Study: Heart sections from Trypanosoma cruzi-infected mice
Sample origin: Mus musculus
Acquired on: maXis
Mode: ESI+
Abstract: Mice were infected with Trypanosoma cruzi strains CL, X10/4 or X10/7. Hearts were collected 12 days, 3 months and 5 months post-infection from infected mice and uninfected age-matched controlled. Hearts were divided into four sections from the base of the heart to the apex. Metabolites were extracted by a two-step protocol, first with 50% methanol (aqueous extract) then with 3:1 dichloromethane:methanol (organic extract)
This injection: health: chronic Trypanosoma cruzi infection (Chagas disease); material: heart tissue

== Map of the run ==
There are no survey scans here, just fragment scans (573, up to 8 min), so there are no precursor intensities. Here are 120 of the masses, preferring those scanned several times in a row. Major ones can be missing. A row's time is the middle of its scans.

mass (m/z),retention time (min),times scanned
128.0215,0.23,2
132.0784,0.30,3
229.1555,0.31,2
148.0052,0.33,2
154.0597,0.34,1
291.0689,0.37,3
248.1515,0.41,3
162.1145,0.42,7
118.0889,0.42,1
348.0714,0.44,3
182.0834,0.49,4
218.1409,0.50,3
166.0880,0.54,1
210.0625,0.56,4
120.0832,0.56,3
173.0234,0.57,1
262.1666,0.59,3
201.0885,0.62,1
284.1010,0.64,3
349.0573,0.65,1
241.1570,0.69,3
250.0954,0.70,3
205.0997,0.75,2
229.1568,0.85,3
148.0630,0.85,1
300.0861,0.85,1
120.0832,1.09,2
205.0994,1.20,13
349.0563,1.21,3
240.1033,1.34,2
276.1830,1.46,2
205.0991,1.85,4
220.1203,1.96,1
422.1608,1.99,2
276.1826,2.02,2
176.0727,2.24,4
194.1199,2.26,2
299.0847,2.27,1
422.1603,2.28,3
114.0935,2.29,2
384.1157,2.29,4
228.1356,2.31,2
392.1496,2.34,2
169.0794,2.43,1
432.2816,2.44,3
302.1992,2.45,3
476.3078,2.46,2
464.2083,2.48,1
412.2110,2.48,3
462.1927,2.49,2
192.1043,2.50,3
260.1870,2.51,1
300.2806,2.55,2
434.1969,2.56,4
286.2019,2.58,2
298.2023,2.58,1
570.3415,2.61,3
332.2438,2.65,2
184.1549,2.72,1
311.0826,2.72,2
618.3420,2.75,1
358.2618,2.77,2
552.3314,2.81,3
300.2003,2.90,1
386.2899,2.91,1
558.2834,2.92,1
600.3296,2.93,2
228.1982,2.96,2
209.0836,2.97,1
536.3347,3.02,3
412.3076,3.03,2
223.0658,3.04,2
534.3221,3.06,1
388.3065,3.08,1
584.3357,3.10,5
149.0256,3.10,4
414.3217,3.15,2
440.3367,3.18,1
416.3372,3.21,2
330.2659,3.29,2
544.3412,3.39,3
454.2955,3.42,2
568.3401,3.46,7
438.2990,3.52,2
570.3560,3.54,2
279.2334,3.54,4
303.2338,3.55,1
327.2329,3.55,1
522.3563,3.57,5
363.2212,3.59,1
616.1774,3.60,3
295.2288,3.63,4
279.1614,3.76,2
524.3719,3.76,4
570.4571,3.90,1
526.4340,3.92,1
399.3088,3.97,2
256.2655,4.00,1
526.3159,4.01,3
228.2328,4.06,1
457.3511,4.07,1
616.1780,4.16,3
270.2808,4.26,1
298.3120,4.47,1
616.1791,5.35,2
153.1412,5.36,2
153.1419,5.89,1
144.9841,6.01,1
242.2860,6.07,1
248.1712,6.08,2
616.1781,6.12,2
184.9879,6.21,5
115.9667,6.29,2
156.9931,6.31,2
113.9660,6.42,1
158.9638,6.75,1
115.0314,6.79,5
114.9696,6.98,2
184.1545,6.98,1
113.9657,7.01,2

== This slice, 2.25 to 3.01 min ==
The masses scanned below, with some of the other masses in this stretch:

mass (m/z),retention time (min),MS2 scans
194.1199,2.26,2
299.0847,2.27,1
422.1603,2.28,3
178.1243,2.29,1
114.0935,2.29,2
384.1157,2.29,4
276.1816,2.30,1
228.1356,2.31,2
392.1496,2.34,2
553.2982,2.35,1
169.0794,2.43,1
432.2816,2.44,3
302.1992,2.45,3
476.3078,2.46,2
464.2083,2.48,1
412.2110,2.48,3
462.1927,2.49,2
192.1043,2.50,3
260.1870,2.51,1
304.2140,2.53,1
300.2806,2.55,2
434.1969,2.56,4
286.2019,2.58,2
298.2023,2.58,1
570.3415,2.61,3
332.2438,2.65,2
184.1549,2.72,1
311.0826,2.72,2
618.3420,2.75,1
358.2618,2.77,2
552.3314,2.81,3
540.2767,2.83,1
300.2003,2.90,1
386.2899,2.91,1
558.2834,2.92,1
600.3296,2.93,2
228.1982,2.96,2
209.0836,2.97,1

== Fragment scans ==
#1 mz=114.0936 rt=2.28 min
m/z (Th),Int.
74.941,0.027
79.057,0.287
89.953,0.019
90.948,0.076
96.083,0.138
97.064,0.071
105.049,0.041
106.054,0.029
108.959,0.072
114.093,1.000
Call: Precursor loses H2O to 96.083, H2O + NH3 to 79.057.

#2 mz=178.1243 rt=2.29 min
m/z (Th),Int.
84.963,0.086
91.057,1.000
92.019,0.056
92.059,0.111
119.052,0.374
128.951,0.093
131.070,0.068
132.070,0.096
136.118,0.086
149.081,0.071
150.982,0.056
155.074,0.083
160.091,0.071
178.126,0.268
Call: Ion formula C11H16NO+; adduct and structure open. A better scan would help confirm this. Much of the strong signal is not assigned to this ion.

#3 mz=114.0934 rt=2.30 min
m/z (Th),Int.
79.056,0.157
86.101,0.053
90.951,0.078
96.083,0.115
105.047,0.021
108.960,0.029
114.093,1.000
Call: Precursor loses H2O to 96.083, H2O + NH3 to 79.056.

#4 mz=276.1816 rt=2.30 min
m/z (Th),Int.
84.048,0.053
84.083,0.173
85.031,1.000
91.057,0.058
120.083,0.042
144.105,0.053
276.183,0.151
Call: Ion formula probably C13H26NO5+. Much of the strong signal is not assigned to this ion.

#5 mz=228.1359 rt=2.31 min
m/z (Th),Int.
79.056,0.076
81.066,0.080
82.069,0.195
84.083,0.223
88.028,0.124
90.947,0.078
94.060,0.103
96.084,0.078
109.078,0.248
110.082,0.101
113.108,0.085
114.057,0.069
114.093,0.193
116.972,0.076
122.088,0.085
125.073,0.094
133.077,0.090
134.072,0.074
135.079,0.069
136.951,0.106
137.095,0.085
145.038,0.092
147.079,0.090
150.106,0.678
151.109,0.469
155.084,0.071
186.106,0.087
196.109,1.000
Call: Ion formula probably C10H18N3O3+. A better scan would help confirm this. Estimated probability 0.70.
Annotated peaks: 196.109 = C9H14N3O2+ loss of CH4O; 151.109 = C5H15N2O3+ loss of C5H3N; 134.072 = C7H8N3+; 133.077 = C8H9N2+; 114.093 = C6H12NO+; 113.108 = C6H13N2+

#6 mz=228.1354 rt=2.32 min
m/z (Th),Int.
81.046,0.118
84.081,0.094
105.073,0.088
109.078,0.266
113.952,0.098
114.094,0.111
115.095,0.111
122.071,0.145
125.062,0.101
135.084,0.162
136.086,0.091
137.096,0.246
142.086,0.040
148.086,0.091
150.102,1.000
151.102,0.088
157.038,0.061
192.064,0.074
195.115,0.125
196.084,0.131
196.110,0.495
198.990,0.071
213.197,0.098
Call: Ion formula probably C10H18N3O3+. A better scan would help confirm this. Estimated probability 0.69.
Annotated peaks: 150.102 = C8H12N3+ loss of C2H6O3; 148.086 = C8H10N3+; 142.086 = C7H12NO2+ loss of C3H6N2O; 137.096 = C9H13O+ loss of CH5N3O2; 136.086 = C7H10N3+ loss of C3H8O3; 122.071 = C6H8N3+; 109.078 = C6H9N2+; 84.081 = C5H10N+; 81.046 = C4H5N2+

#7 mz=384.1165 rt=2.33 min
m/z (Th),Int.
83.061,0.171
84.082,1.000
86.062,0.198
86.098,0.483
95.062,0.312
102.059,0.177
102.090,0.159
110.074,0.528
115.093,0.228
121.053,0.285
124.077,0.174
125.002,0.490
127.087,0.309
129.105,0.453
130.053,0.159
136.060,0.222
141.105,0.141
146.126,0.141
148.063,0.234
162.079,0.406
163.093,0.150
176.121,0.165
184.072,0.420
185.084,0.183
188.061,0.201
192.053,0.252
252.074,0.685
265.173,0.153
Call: Precursor loses C5H8O4 to 252.074. Small ions: 124.077 C7H10NO+, 95.062 C5H7N2+, 86.098 C5H12N+, 84.082 C5H10N+, 83.061 C4H7N2+. Candidate ion formulas, none certain: C12H23N3O9P+ 0.10.

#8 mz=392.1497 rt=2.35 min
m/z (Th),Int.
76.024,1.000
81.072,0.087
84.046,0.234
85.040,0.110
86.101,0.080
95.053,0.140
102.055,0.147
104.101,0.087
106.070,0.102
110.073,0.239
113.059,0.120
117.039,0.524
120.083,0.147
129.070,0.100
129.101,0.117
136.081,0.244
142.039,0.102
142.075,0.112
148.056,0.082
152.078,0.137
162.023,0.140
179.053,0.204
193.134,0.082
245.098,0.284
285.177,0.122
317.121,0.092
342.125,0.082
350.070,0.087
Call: Ion formula probably C19H26N3O2S2+. A better scan would help confirm this.

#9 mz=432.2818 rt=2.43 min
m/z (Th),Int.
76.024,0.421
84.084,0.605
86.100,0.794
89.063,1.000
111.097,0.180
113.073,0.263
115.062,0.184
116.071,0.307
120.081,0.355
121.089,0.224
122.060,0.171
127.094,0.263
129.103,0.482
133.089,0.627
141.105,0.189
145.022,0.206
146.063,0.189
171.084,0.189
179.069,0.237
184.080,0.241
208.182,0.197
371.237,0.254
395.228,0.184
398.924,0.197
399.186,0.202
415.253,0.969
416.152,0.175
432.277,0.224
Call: Ion formula probably C18H42NO10+. The call may need more than this one scan. Much of the strong signal is not assigned to this ion.

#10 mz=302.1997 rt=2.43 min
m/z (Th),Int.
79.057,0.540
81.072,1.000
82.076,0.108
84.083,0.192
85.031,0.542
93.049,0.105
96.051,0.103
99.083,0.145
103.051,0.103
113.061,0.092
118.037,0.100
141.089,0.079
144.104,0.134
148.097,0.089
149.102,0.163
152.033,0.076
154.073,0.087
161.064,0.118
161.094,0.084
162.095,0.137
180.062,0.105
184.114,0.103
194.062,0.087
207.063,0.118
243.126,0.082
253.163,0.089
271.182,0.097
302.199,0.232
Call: Ion formula probably C15H28NO5+. A better scan would help confirm this. Much of the strong signal is not assigned to this ion.

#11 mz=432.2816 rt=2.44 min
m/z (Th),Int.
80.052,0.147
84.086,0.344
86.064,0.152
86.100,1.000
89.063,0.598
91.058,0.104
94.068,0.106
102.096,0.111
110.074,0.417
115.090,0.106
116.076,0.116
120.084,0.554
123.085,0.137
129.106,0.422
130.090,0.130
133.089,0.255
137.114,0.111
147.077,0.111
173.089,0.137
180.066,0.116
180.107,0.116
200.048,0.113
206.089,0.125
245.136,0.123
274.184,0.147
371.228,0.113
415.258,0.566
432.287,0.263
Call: Ion formula probably C18H42NO10+. The call may need more than this one scan. Much of the strong signal is not assigned to this ion.

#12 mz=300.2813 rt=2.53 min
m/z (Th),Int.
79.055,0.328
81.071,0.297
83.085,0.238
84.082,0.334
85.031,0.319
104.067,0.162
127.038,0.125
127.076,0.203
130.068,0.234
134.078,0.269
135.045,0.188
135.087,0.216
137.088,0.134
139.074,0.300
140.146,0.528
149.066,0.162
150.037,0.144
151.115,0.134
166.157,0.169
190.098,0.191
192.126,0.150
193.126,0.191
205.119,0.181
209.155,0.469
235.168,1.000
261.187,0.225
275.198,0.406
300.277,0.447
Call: Small ions: 84.082 C5H10N+, 83.085 C6H11+, 81.071 C6H9+, 79.055 C6H7+.

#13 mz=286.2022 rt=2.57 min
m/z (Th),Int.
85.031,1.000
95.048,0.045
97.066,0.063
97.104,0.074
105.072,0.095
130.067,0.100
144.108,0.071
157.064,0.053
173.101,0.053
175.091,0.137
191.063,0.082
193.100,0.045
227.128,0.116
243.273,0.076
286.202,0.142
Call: Ion formula C15H28NO4+; adduct and structure open. A better scan would help confirm this. Much of the strong signal is not assigned to this ion.

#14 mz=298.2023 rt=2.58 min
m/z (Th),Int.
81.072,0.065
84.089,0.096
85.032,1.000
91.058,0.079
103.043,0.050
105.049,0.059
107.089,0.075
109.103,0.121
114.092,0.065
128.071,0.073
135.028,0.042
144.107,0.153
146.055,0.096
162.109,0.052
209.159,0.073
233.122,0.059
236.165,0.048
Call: Ion formula C16H28NO4+; adduct and structure open. Much of the strong signal is not assigned to this ion.

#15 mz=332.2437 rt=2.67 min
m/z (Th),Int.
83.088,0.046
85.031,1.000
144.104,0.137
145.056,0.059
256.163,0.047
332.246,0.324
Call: Ion formula probably C17H34NO5+. A better scan would help confirm this. Much of the strong signal is not assigned to this ion.

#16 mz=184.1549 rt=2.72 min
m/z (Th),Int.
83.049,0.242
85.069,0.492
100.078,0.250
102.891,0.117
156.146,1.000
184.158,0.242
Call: Likely inorganic or metal-containing ion. A better scan would help confirm this. Estimated probability 0.66.

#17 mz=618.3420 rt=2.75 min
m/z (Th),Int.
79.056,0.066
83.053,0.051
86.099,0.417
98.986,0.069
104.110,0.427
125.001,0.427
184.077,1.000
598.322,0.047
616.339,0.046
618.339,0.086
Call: Tentatively the lipid PC 22:4;O2 (C30H52NO10P, [M+H]+). A better scan would help confirm this. Estimated probability 0.54.
Annotated peaks: 618.339 = precursor; 184.077 = C12H10NO+; 125.001 = C2H6O4P+

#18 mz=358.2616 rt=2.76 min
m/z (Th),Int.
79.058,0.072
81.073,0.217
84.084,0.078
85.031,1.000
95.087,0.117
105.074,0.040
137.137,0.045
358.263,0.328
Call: Ion formula probably C19H36NO5+. A better scan would help confirm this. Much of the strong signal is not assigned to this ion.

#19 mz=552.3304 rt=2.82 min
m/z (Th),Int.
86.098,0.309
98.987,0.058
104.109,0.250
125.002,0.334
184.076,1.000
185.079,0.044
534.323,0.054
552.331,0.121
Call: Tentatively the lipid PC 18:1;O (C26H50NO9P, [M+H]+). Estimated probability 0.75.
Annotated peaks: 552.331 = precursor; 534.323 = C26H49NO8P+ loss of H2O; 184.076 = C12H10NO+; 125.002 = C2H6O4P+

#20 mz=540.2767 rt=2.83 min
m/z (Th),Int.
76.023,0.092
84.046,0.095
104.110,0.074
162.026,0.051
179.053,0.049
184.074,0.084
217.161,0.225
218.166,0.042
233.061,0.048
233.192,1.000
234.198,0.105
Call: Likely formula C26H41N3O7S ([M+H]+, ion C26H42N3O7S+). Estimated probability 0.88.
Annotated peaks: 217.161 = C12H25OS+; 179.053 = C10H11OS+; 84.046 = C4H6NO+; 76.023 = C2H6NS+

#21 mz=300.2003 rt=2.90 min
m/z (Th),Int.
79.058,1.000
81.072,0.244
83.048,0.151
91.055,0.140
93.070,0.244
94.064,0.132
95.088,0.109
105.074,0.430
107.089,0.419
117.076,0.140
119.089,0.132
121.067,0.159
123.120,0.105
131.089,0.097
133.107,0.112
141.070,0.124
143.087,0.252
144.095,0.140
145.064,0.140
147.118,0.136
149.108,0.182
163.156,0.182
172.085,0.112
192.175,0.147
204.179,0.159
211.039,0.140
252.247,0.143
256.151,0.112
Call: Small ions: 163.156 C6H19N4O+, 93.070 C7H9+, 91.055 C7H7+.

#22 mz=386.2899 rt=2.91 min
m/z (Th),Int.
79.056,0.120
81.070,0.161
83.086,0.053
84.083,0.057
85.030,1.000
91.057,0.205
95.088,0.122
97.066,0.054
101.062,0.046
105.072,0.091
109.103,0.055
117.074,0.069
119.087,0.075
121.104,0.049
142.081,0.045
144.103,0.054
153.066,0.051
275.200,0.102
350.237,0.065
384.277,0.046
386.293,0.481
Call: Ion formula probably C21H40NO5+. A better scan would help confirm this. Much of the strong signal is not assigned to this ion.

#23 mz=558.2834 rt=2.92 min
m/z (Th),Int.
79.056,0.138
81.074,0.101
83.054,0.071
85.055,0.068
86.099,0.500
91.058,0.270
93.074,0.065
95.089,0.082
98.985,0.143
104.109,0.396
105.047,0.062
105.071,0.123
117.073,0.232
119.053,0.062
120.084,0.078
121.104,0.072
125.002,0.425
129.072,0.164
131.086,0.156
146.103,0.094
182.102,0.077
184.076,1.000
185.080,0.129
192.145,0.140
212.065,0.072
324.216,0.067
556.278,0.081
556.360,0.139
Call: Small ions: 131.086 C10H11+, 105.071 C8H9+, 79.056 C6H7+.

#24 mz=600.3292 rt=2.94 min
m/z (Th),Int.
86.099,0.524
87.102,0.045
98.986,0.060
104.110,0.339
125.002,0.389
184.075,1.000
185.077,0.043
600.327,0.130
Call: Likely formula C30H50NO9P ([M+H]+, ion C30H51NO9P+). Estimated probability 0.71.
Annotated peaks: 600.327 = precursor; 184.075 = C12H10NO+; 98.986 = H4O4P+

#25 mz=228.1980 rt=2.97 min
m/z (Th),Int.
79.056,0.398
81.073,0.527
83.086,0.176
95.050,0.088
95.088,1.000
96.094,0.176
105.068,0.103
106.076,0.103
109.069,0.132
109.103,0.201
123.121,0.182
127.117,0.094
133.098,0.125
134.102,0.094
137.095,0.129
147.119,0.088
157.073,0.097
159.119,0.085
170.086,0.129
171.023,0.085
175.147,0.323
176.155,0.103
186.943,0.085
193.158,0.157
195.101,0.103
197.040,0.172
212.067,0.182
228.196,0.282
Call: Ion formula probably C13H26NO2+. Much of the strong signal is not assigned to this ion.

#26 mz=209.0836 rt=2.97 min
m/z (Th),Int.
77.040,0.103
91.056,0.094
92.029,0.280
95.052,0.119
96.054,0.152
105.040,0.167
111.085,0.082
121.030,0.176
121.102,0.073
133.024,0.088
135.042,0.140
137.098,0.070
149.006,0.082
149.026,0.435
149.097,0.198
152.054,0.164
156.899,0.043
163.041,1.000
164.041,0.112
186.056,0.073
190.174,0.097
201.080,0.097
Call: Precursor loses C2H6O to 163.041. Small ions: 121.102 C9H13+. Candidate ion formulas, none certain: C12H9N4+ 0.12.

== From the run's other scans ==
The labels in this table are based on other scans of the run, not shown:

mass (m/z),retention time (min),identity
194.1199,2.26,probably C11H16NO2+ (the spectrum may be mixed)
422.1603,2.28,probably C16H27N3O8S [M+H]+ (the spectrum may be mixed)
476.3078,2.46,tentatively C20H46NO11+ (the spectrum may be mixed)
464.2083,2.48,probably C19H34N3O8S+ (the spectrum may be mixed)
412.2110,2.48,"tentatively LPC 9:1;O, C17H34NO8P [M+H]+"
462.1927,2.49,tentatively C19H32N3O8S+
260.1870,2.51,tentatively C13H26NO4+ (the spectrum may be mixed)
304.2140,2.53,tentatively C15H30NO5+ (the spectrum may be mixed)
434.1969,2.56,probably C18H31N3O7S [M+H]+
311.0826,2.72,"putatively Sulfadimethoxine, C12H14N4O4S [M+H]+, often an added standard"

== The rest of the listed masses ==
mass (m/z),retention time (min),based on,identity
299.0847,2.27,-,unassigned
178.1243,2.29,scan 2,probably C11H16NO+ (the spectrum may be mixed)
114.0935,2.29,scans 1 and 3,unassigned
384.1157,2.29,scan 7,unassigned
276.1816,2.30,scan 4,tentatively C13H26NO5+ (the spectrum may be mixed)
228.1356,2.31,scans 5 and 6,tentatively C10H18N3O3+
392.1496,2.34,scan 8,tentatively C19H26N3O2S2+
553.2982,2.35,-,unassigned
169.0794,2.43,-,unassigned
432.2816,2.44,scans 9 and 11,tentatively C18H42NO10+ (the spectrum may be mixed)
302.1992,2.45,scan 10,tentatively C15H28NO5+ (the spectrum may be mixed)
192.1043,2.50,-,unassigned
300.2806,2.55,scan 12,unassigned
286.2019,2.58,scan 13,probably C15H28NO4+ (the spectrum may be mixed)
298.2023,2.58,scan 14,probably C16H28NO4+ (the spectrum may be mixed)
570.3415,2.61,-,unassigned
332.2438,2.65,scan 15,tentatively C17H34NO5+ (the spectrum may be mixed)
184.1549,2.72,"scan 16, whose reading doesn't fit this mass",unassigned
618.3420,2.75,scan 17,"tentatively PC 22:4;O2, C30H52NO10P [M+H]+"
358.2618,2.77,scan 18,tentatively C19H36NO5+ (the spectrum may be mixed)
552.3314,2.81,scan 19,"tentatively PC 18:1;O, C26H50NO9P [M+H]+"
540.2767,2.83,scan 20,probably C26H41N3O7S [M+H]+
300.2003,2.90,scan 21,unassigned
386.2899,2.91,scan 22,tentatively C21H40NO5+ (the spectrum may be mixed)
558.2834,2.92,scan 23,unassigned
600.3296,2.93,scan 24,probably C30H50NO9P [M+H]+
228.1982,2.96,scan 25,tentatively C13H26NO2+ (the spectrum may be mixed)
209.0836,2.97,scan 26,unassigned